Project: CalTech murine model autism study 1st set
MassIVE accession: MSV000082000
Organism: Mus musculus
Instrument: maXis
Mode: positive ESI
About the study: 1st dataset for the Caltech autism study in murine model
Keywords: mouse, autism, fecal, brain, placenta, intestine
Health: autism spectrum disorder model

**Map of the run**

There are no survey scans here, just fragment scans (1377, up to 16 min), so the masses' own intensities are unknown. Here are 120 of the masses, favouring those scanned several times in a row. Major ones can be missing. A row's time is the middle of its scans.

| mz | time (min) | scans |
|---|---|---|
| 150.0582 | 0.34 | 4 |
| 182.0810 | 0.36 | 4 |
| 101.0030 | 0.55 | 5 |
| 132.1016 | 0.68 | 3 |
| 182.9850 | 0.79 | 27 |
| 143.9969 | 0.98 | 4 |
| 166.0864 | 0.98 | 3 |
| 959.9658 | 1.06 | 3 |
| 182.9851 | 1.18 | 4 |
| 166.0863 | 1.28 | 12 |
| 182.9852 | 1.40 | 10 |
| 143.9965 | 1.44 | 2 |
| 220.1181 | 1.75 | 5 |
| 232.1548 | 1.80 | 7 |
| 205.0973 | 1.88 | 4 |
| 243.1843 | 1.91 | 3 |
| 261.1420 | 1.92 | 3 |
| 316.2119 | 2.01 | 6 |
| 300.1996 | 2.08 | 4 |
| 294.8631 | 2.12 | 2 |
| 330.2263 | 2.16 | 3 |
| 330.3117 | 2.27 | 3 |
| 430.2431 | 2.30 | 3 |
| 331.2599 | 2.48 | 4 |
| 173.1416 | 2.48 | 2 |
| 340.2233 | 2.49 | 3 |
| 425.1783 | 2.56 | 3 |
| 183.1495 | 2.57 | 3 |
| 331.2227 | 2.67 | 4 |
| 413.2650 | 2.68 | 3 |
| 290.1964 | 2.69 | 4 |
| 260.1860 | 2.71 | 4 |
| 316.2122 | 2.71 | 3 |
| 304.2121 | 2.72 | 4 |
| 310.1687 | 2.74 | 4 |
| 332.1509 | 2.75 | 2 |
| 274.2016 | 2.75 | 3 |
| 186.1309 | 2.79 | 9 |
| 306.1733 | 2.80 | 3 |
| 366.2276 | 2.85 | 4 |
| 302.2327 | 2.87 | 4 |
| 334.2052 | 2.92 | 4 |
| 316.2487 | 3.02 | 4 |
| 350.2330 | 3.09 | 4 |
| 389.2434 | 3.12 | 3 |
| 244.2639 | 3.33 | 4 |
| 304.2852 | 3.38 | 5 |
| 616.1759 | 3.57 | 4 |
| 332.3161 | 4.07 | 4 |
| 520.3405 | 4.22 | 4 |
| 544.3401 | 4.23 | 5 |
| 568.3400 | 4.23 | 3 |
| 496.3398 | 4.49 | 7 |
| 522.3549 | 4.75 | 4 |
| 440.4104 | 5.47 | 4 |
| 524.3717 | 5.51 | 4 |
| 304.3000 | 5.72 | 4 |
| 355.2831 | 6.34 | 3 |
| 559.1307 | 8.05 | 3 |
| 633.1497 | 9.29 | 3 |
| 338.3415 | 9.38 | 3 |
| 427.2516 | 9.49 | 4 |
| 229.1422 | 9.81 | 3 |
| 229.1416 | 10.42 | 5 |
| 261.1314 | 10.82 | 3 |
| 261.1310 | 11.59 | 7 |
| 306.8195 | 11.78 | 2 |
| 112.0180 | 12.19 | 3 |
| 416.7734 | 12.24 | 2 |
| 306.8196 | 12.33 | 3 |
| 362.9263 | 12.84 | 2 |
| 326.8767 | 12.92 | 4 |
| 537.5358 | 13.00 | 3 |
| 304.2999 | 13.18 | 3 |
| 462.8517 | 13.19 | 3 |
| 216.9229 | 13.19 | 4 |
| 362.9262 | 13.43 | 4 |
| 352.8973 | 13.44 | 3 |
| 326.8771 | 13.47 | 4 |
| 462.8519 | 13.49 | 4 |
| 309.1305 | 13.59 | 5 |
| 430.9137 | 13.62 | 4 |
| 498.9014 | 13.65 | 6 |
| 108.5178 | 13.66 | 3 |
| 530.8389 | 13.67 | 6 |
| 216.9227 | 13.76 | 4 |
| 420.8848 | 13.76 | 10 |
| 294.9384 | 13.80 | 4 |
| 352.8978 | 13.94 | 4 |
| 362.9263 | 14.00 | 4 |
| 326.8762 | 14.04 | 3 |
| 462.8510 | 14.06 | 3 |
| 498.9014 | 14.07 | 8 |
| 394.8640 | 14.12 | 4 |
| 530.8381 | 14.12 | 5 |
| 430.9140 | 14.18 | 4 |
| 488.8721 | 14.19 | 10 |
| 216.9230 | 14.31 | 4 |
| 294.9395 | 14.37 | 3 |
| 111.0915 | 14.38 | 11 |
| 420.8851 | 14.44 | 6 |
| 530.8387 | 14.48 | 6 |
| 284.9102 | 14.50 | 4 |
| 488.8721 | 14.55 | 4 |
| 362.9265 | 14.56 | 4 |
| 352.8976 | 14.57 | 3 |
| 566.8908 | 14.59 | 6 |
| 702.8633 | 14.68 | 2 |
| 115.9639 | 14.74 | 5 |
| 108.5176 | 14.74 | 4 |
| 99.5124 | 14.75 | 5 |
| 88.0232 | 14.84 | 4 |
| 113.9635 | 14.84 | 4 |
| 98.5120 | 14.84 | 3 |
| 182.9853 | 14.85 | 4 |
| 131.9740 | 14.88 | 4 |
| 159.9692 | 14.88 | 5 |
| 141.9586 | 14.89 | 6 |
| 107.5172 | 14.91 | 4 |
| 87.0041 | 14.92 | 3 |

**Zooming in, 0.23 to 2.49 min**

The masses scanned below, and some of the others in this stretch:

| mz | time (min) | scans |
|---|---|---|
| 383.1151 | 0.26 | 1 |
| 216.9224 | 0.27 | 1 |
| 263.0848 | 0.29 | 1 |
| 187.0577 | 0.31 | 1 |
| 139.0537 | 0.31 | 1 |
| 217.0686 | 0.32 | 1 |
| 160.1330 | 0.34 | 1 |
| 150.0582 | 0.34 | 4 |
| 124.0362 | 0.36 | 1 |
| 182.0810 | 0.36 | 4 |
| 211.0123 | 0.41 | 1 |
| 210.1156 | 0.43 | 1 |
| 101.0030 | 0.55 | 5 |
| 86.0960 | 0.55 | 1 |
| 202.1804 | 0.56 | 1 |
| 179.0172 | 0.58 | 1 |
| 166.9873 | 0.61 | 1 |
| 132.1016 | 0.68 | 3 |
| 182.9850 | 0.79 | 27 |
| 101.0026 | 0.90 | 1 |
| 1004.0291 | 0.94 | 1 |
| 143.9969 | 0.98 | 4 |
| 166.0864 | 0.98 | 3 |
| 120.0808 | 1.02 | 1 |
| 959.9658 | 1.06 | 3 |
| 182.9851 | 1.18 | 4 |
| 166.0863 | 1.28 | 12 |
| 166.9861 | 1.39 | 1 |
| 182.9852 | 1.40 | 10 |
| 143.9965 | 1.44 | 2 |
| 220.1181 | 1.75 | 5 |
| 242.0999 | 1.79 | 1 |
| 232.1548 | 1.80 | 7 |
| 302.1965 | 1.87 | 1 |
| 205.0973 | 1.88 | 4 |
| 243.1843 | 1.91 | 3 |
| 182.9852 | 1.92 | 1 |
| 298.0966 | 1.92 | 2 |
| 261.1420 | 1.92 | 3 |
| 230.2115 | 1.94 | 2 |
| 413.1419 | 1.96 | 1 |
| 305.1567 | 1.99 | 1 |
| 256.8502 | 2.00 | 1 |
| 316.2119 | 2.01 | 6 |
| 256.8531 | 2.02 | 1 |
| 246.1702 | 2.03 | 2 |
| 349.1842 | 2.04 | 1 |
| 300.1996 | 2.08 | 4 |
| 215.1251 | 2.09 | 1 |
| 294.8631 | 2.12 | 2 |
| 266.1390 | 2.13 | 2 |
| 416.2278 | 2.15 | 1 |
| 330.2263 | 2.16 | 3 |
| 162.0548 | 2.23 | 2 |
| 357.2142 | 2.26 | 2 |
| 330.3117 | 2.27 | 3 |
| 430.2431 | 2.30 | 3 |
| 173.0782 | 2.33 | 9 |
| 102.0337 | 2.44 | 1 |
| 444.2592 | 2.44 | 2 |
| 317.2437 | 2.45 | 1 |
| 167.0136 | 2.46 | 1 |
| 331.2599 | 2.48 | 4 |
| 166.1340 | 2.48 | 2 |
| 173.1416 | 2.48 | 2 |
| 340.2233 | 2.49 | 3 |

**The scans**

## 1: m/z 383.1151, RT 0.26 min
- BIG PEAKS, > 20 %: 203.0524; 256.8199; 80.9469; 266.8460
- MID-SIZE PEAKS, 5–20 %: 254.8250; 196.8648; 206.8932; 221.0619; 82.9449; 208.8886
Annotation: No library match. No confident formula. Neutral losses: C6H10O5 to 221.0619, C6H12O6 to 203.0524.

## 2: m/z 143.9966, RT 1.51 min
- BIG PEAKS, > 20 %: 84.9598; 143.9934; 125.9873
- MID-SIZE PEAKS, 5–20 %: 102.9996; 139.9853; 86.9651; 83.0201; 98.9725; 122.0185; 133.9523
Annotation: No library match. Tentative formulas, best first: C3H8Cl2NO+, score 0.09.

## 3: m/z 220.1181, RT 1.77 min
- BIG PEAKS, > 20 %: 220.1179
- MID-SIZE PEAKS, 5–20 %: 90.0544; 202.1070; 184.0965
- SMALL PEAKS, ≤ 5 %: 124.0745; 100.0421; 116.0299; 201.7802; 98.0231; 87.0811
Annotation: Tentative: pantothenic acid (C9H17NO5, [M+H]+), CC(C)(CO)C(O)C(=O)NCCC(=O)O, or a close isomer. Class: Organic oxygen compounds > Organooxygen compounds.
Peak assignments: 87.0811 = C5H11O+ | 90.0544 = C3H8NO2+ | 98.0231 = C4H4NO2+ | 124.0745 = C7H10NO+ | 184.0965 = C9H14NO3+ | 202.1070 = C9H16NO4+ | 220.1179 = precursor

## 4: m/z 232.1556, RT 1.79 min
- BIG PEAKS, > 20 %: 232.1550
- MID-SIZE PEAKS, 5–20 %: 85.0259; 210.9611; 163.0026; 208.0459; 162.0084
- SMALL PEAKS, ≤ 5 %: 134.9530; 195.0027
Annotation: Composition C11H22NO4+; not identified further. This scan alone may not settle the call.

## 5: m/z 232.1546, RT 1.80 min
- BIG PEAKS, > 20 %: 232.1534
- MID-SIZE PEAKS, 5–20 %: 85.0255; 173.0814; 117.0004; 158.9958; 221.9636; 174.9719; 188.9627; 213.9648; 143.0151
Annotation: Composition C11H22NO4+; not identified further. This scan alone may not settle the call.

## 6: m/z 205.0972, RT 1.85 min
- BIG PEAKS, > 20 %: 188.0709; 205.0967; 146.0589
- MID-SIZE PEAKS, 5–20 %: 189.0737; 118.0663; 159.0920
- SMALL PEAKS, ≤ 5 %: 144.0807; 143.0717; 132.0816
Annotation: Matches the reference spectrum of Tryptophan. Formula C11H12N2O2, ion [M+H]+, structure NC(Cc1c[nH]c2ccccc12)C(=O)O. Alternative with the same formula: O=C(O)CNCc1c[nH]c2ccccc12. Class: Indoles and derivatives.
Peak assignments: 144.0807 = C10H10N+ | 146.0589 = C9H8NO+ | 159.0920 = C10H11N2+ | 188.0709 = C11H10NO2+ | 205.0967 = precursor

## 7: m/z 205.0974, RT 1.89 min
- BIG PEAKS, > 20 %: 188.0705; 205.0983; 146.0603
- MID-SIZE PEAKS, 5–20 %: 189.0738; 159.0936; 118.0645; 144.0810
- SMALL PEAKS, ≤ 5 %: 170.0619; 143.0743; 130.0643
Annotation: Neutral formula C11H12N2O2 ([M+H]+); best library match Tryptophan, SMILES NC(Cc1c[nH]c2ccccc12)C(=O)O. Ambiguous: O=C(O)CNCc1c[nH]c2ccccc12 fits too. Belongs to Organoheterocyclic compounds > Indoles and derivatives.
Peak assignments: 118.0645 = C8H8N+ | 144.0810 = C10H10N+ | 146.0603 = C9H8NO+ | 188.0705 = C11H10NO2+ | 205.0983 = precursor

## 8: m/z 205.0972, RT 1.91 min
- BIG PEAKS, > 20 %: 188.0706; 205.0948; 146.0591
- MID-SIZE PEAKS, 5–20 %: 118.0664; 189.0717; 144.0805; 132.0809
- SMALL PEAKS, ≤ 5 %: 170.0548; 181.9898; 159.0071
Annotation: [M+H]+ of C11H12N2O2, probably Tryptophan, NC(Cc1c[nH]c2ccccc12)C(=O)O. Class: Indoles and derivatives. This scan alone may not settle the call.
Candidates for C11H12N2O2 [M+H]+, with the chance of each: Tryptophan, NC(Cc1c[nH]c2ccccc12)C(=O)O, p=0.86 | not listed, p=0.14
Peak assignments: 132.0809 = C9H10N+ | 144.0805 = C10H10N+ | 146.0591 = C9H8NO+ | 188.0706 = C11H10NO2+ | 205.0948 = precursor

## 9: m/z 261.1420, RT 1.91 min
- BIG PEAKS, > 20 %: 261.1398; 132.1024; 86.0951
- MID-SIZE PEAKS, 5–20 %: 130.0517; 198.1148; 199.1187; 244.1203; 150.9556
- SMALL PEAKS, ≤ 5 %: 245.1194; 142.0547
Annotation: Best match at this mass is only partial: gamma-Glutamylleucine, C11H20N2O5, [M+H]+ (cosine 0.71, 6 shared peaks). No confident formula.

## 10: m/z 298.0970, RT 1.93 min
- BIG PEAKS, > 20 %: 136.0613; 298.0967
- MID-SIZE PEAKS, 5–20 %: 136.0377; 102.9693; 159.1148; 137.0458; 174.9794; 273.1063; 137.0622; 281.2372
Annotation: Likely formula C11H15N5O3S ([M+H]+, ion C11H16N5O3S+).
Candidates for C11H15N5O3S [M+H]+, with the chance of each: CSC1C(CO)OC(n2cnc3c(N)ncnc32)C1O, p=0.08 | 2-(6-aminopurin-9-yl)-5-(1-sulfanylethyl)oxolane-3,4-diol, CC(S)C1OC(n2cnc3c(N)ncnc32)C(O)C1O, p=0.07 | CSC1C(O)C(CO)OC1n1cnc2c(N)ncnc21, p=0.06 | COC1C(S)C(CO)OC1n1cnc2c(N)ncnc21, p=0.06 | CS(=O)CC1CC(O)C(n2cnc3c(N)ncnc32)O1 (in silico), p=0.04 | not listed, p=0.69
Peak assignments: 136.0613 = C5H6N5+ | 137.0458 = C5H5N4O+ | 298.0967 = precursor

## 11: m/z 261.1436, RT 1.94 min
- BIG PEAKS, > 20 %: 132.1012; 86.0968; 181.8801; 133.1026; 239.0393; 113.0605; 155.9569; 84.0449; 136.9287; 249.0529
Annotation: Likely formula C11H20N2O5 ([M+H]+, ion C11H21N2O5+).

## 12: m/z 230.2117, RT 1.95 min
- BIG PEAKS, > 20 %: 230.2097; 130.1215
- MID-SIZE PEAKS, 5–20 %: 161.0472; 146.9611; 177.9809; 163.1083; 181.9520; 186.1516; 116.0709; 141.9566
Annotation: Likely formula C13H27NO2 ([M+H]+, ion C13H28NO2+).

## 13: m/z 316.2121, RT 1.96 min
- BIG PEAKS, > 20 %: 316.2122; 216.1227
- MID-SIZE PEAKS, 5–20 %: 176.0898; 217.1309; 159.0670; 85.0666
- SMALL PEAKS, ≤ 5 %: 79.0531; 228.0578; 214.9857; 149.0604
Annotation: Likely formula C16H29NO5 ([M+H]+, ion C16H30NO5+).
Candidates for C16H29NO5 [M+H]+, with the chance of each: COC(=O)CCC(=O)OCCN1C(C)(C)CC(O)CC1(C)C, p=0.21 | C=C(CC(=O)OC)OOCCN1C(C)(C)CC(O)CC1(C)C, p=0.14 | not listed, p=0.65
Peak assignments: 79.0531 = C6H7+ | 159.0670 = C10H9NO+• | 176.0898 = C7H14NO4+ | 216.1227 = C10H18NO4+ | 316.2122 = precursor

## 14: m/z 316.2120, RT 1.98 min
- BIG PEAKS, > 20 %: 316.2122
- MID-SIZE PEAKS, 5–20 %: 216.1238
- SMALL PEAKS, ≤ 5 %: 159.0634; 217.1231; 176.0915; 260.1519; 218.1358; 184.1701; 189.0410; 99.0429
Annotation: Likely formula C16H29NO5 ([M+H]+, ion C16H30NO5+). This scan alone may not settle the call.
Candidates for C16H29NO5 [M+H]+, with the chance of each: COC(=O)CCC(=O)OCCN1C(C)(C)CC(O)CC1(C)C, p=0.27 | C=C(CC(=O)OC)OOCCN1C(C)(C)CC(O)CC1(C)C, p=0.11 | COC(=O)CCC(=O)OCCN1C(C)(C)CCC(O)C1(C)C, p=0.03 | not listed, p=0.59
Peak assignments: 99.0429 = C5H7O2+ | 176.0915 = C7H14NO4+ | 184.1701 = C11H22NO+ | 216.1238 = C10H18NO4+ | 217.1231 = C14H17O2+ | 316.2122 = precursor

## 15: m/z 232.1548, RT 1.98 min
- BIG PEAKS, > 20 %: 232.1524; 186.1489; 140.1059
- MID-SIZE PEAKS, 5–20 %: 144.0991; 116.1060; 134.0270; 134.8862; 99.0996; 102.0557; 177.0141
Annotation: Composition C11H22NO4+; not identified further. Class: Carboxylic acids and derivatives.
Peak assignments: 102.0557 = C4H8NO2+ | 116.1060 = C6H14NO+ | 140.1059 = C8H14NO+ | 186.1489 = C10H20NO2+ | 232.1524 = precursor

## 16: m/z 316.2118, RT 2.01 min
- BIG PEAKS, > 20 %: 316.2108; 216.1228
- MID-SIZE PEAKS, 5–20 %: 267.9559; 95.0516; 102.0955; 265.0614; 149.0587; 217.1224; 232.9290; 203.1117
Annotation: Ion formula probably C16H30NO5+. This scan alone may not settle the call.

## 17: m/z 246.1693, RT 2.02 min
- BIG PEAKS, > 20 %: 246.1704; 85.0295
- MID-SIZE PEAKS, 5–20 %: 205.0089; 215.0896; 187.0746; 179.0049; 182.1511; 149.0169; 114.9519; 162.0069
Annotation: Ion formula probably C12H24NO4+.

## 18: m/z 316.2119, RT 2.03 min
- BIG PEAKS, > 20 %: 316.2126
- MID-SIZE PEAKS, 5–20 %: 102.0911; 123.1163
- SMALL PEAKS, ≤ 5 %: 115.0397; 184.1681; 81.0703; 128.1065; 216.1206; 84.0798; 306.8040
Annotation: Likely formula C16H29NO5 ([M+H]+, ion C16H30NO5+).
Candidates for C16H29NO5 [M+H]+, with the chance of each: COC(=O)CCC(=O)OCCN1C(C)(C)CC(O)CC1(C)C, p=0.11 | CC1(C)CC(OC(=O)CCCC(=O)O)CC(C)(C)N1CCO (in silico), p=0.03 | COC(=O)CCC(=O)OC1CC(C)(C)N(CCO)C(C)(C)C1 (in silico), p=0.03 | not listed, p=0.83
Peak assignments: 81.0703 = C6H9+ | 84.0798 = C5H10N+ | 102.0911 = C5H12NO+ | 115.0397 = C5H7O3+ | 123.1163 = C9H15+ | 128.1065 = C7H14NO+ | 184.1681 = C11H22NO+ | 216.1206 = C10H18NO4+ | 316.2126 = precursor

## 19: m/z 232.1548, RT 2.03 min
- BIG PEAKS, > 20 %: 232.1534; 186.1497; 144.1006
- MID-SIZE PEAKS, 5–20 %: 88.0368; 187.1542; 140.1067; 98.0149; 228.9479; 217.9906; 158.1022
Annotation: Composition C11H22NO4+; not identified further. This scan alone may not settle the call.

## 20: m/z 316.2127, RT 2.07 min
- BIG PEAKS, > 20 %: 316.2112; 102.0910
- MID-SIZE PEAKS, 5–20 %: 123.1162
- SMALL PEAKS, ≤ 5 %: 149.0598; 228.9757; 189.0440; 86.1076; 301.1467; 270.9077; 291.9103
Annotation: Ion formula probably C16H30NO5+. This scan alone may not settle the call.
Candidates for C16H29NO5 [M+H]+, with the chance of each: COC(=O)CCC(=O)OCCN1C(C)(C)CC(O)CC1(C)C, p=0.24 | C=C(CC(=O)OC)OOCCN1C(C)(C)CC(O)CC1(C)C, p=0.09 | not listed, p=0.67
Peak assignments: 102.0910 = C5H12NO+ | 123.1162 = C9H15+ | 149.0598 = C9H9O2+ | 316.2112 = precursor

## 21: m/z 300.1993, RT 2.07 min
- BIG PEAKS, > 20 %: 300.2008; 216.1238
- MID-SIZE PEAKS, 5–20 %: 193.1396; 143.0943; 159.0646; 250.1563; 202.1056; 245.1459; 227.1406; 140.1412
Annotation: Ion formula probably C12H30NO7+. This spectrum alone may not be enough to confirm it.

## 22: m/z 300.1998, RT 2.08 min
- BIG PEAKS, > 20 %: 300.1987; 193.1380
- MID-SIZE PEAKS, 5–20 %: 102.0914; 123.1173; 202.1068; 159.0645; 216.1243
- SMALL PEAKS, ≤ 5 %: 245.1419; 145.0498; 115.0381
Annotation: Ion formula probably C12H30NO7+. This spectrum alone may not be enough to confirm it.
Peak assignments: 115.0381 = C5H7O3+ | 123.1173 = C9H15+ | 145.0498 = C6H9O4+ | 159.0645 = C7H11O4+ | 202.1068 = C9H16NO4+ | 300.1987 = precursor

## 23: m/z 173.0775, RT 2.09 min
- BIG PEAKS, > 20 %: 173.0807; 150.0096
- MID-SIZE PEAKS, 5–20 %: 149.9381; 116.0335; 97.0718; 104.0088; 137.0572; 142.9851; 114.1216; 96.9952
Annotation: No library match. No confident formula. Neutral losses: 2 H2O to 137.0572.

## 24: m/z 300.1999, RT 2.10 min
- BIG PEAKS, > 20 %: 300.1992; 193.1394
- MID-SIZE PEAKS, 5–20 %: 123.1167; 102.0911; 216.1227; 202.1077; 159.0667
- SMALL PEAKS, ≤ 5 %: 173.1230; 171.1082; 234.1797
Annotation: Ion formula probably C12H30NO7+. This spectrum alone may not be enough to confirm it.

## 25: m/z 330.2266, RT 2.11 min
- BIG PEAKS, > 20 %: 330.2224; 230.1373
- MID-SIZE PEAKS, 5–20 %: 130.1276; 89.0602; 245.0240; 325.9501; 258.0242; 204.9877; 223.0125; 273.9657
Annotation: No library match. No confident formula.

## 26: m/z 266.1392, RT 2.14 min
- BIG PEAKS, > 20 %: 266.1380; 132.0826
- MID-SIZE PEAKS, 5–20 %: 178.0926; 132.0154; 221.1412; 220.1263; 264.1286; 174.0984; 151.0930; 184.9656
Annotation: Ion formula probably C14H20NO4+. This scan alone may not settle the call.

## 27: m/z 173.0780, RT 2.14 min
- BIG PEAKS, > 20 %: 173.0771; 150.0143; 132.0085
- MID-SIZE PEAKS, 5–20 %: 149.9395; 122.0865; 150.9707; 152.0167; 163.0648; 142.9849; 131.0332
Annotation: Ion formula probably C6H14NaO4+. This ion alone may not settle the call. Much of the strong signal is not assigned to this ion.

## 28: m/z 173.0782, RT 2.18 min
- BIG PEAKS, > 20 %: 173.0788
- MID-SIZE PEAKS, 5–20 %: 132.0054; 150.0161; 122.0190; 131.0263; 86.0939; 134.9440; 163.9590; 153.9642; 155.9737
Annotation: Ion formula probably C6H14NaO4+. This ion alone may not settle the call.

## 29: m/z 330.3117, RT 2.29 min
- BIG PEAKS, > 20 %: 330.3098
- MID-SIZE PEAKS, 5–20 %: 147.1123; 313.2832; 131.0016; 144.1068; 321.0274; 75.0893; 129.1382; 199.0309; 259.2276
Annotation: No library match. No confident formula. Neutral losses: NH3 to 313.2832.

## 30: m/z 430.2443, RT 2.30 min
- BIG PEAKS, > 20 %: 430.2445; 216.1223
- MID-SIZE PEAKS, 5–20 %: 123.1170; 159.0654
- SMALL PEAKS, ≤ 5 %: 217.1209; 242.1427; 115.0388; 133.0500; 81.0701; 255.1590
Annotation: [M+H]+ of C21H35NO8, probably COC(=O)CCC(=O)OCCN1C(C)(C)CC(OC(=O)CCC(=O)OC)CC1(C)C.
Candidates for C21H35NO8 [M+H]+, with the chance of each: COC(=O)CCC(=O)OCCN1C(C)(C)CC(OC(=O)CCC(=O)OC)CC1(C)C, p=0.75 | not listed, p=0.25
Peak assignments: 115.0388 = C5H7O3+ | 123.1170 = C9H15+ | 159.0654 = C7H11O4+ | 216.1223 = C10H18NO4+ | 217.1209 = C14H17O2+ | 430.2445 = precursor

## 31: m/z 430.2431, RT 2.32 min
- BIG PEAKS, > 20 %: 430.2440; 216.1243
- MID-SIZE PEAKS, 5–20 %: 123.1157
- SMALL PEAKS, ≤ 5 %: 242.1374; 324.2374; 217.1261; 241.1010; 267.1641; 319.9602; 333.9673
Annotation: Composition C21H36NO8+; not identified further. This scan alone may not settle the call.

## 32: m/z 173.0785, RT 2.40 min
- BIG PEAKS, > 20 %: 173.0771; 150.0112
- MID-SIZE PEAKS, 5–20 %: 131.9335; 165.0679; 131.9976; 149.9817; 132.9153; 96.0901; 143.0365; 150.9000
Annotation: Ion formula probably C6H14NaO4+. This spectrum alone may not be enough to confirm it. Much of the strong signal is not assigned to this ion.

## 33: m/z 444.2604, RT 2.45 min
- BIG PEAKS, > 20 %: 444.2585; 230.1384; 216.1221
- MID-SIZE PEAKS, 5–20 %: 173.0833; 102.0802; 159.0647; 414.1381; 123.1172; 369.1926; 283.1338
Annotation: Ion formula probably C24H30N9+.

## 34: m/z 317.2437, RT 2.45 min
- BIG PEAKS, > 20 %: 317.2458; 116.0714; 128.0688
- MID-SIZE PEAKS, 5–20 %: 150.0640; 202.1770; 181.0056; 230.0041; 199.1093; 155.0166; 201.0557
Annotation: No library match. No confident formula.

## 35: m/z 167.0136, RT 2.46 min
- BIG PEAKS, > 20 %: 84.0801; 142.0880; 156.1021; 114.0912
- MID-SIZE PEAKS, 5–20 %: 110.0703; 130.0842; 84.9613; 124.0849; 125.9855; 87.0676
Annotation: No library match. No confident formula.

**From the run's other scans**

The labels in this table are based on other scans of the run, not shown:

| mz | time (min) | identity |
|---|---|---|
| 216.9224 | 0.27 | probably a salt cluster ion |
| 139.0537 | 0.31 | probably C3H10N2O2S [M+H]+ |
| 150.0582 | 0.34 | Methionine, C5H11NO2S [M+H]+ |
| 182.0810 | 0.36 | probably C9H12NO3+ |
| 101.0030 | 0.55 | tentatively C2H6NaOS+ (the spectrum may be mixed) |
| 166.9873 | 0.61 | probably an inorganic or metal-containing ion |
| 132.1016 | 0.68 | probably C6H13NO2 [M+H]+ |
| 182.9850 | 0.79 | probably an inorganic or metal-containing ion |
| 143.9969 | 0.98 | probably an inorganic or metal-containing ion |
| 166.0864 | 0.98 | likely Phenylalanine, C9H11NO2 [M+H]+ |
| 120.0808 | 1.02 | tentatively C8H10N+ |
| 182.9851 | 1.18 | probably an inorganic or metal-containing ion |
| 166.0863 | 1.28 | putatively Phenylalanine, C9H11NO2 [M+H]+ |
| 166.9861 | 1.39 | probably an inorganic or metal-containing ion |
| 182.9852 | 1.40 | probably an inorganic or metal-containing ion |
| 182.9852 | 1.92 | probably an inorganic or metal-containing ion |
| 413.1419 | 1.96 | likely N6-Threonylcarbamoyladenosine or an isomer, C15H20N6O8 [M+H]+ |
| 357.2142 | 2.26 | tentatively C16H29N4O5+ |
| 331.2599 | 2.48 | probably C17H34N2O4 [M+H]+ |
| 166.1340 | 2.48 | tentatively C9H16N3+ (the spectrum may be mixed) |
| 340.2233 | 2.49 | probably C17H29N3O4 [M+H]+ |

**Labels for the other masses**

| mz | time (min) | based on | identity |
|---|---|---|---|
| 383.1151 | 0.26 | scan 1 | unlabelled |
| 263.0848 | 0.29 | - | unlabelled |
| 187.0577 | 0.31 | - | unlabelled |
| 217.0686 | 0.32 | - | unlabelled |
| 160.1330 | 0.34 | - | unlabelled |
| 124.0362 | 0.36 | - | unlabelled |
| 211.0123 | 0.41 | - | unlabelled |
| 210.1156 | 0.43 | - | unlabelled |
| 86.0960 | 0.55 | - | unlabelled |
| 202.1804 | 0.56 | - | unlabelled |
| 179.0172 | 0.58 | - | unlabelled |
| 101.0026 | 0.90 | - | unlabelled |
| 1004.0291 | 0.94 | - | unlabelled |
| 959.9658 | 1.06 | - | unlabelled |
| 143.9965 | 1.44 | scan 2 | unlabelled |
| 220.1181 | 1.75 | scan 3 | tentatively pantothenic acid or an isomer, C9H17NO5 [M+H]+ |
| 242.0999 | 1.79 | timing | probably [M+Na]+ of the molecule that gives 220.1181 (tentatively pantothenic acid or an isomer) |
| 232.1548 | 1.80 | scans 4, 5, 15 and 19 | probably C11H22NO4+ |
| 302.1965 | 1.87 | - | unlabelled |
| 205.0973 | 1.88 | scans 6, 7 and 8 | putatively Tryptophan or an isomer, C11H12N2O2 [M+H]+ |
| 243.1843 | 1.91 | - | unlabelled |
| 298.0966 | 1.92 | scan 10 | probably C11H15N5O3S [M+H]+ |
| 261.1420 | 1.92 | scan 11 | probably C11H20N2O5 [M+H]+ |
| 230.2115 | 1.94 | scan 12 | probably C13H27NO2 [M+H]+ |
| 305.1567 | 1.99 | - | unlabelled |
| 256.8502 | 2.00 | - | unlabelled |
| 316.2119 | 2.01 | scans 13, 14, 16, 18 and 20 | probably C16H29NO5 [M+H]+ |
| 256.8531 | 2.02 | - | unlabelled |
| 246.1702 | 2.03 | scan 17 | tentatively C12H24NO4+ |
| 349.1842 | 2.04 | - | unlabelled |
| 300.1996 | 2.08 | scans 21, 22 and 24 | tentatively C12H30NO7+ |
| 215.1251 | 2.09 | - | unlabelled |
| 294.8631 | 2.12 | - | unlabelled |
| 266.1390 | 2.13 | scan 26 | tentatively C14H20NO4+ |
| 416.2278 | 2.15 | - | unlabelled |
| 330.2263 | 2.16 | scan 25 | unlabelled |
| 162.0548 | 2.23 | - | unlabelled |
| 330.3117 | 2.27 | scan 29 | unlabelled |
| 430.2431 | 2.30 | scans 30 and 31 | likely COC(=O)CCC(=O)OCCN1C(C)(C)CC(OC(=O)CCC(=O)OC)CC1(C)C, C21H35NO8 [M+H]+, usually a lab contaminant |
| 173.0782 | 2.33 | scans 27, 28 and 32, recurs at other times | tentatively C6H14NaO4+ (the spectrum may be mixed) (perhaps background, or a peak's tail) |
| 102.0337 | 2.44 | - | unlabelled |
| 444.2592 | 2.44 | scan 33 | tentatively C24H30N9+ |
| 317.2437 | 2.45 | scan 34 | unlabelled |
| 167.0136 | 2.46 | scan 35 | unlabelled |
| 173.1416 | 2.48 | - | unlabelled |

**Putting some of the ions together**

- At 1.75 min, 2 masses probably come from one molecule, tentatively pantothenic acid or an isomer (C9H17NO5): 220.1181 [M+H]+ and 242.0999 [M+Na]+.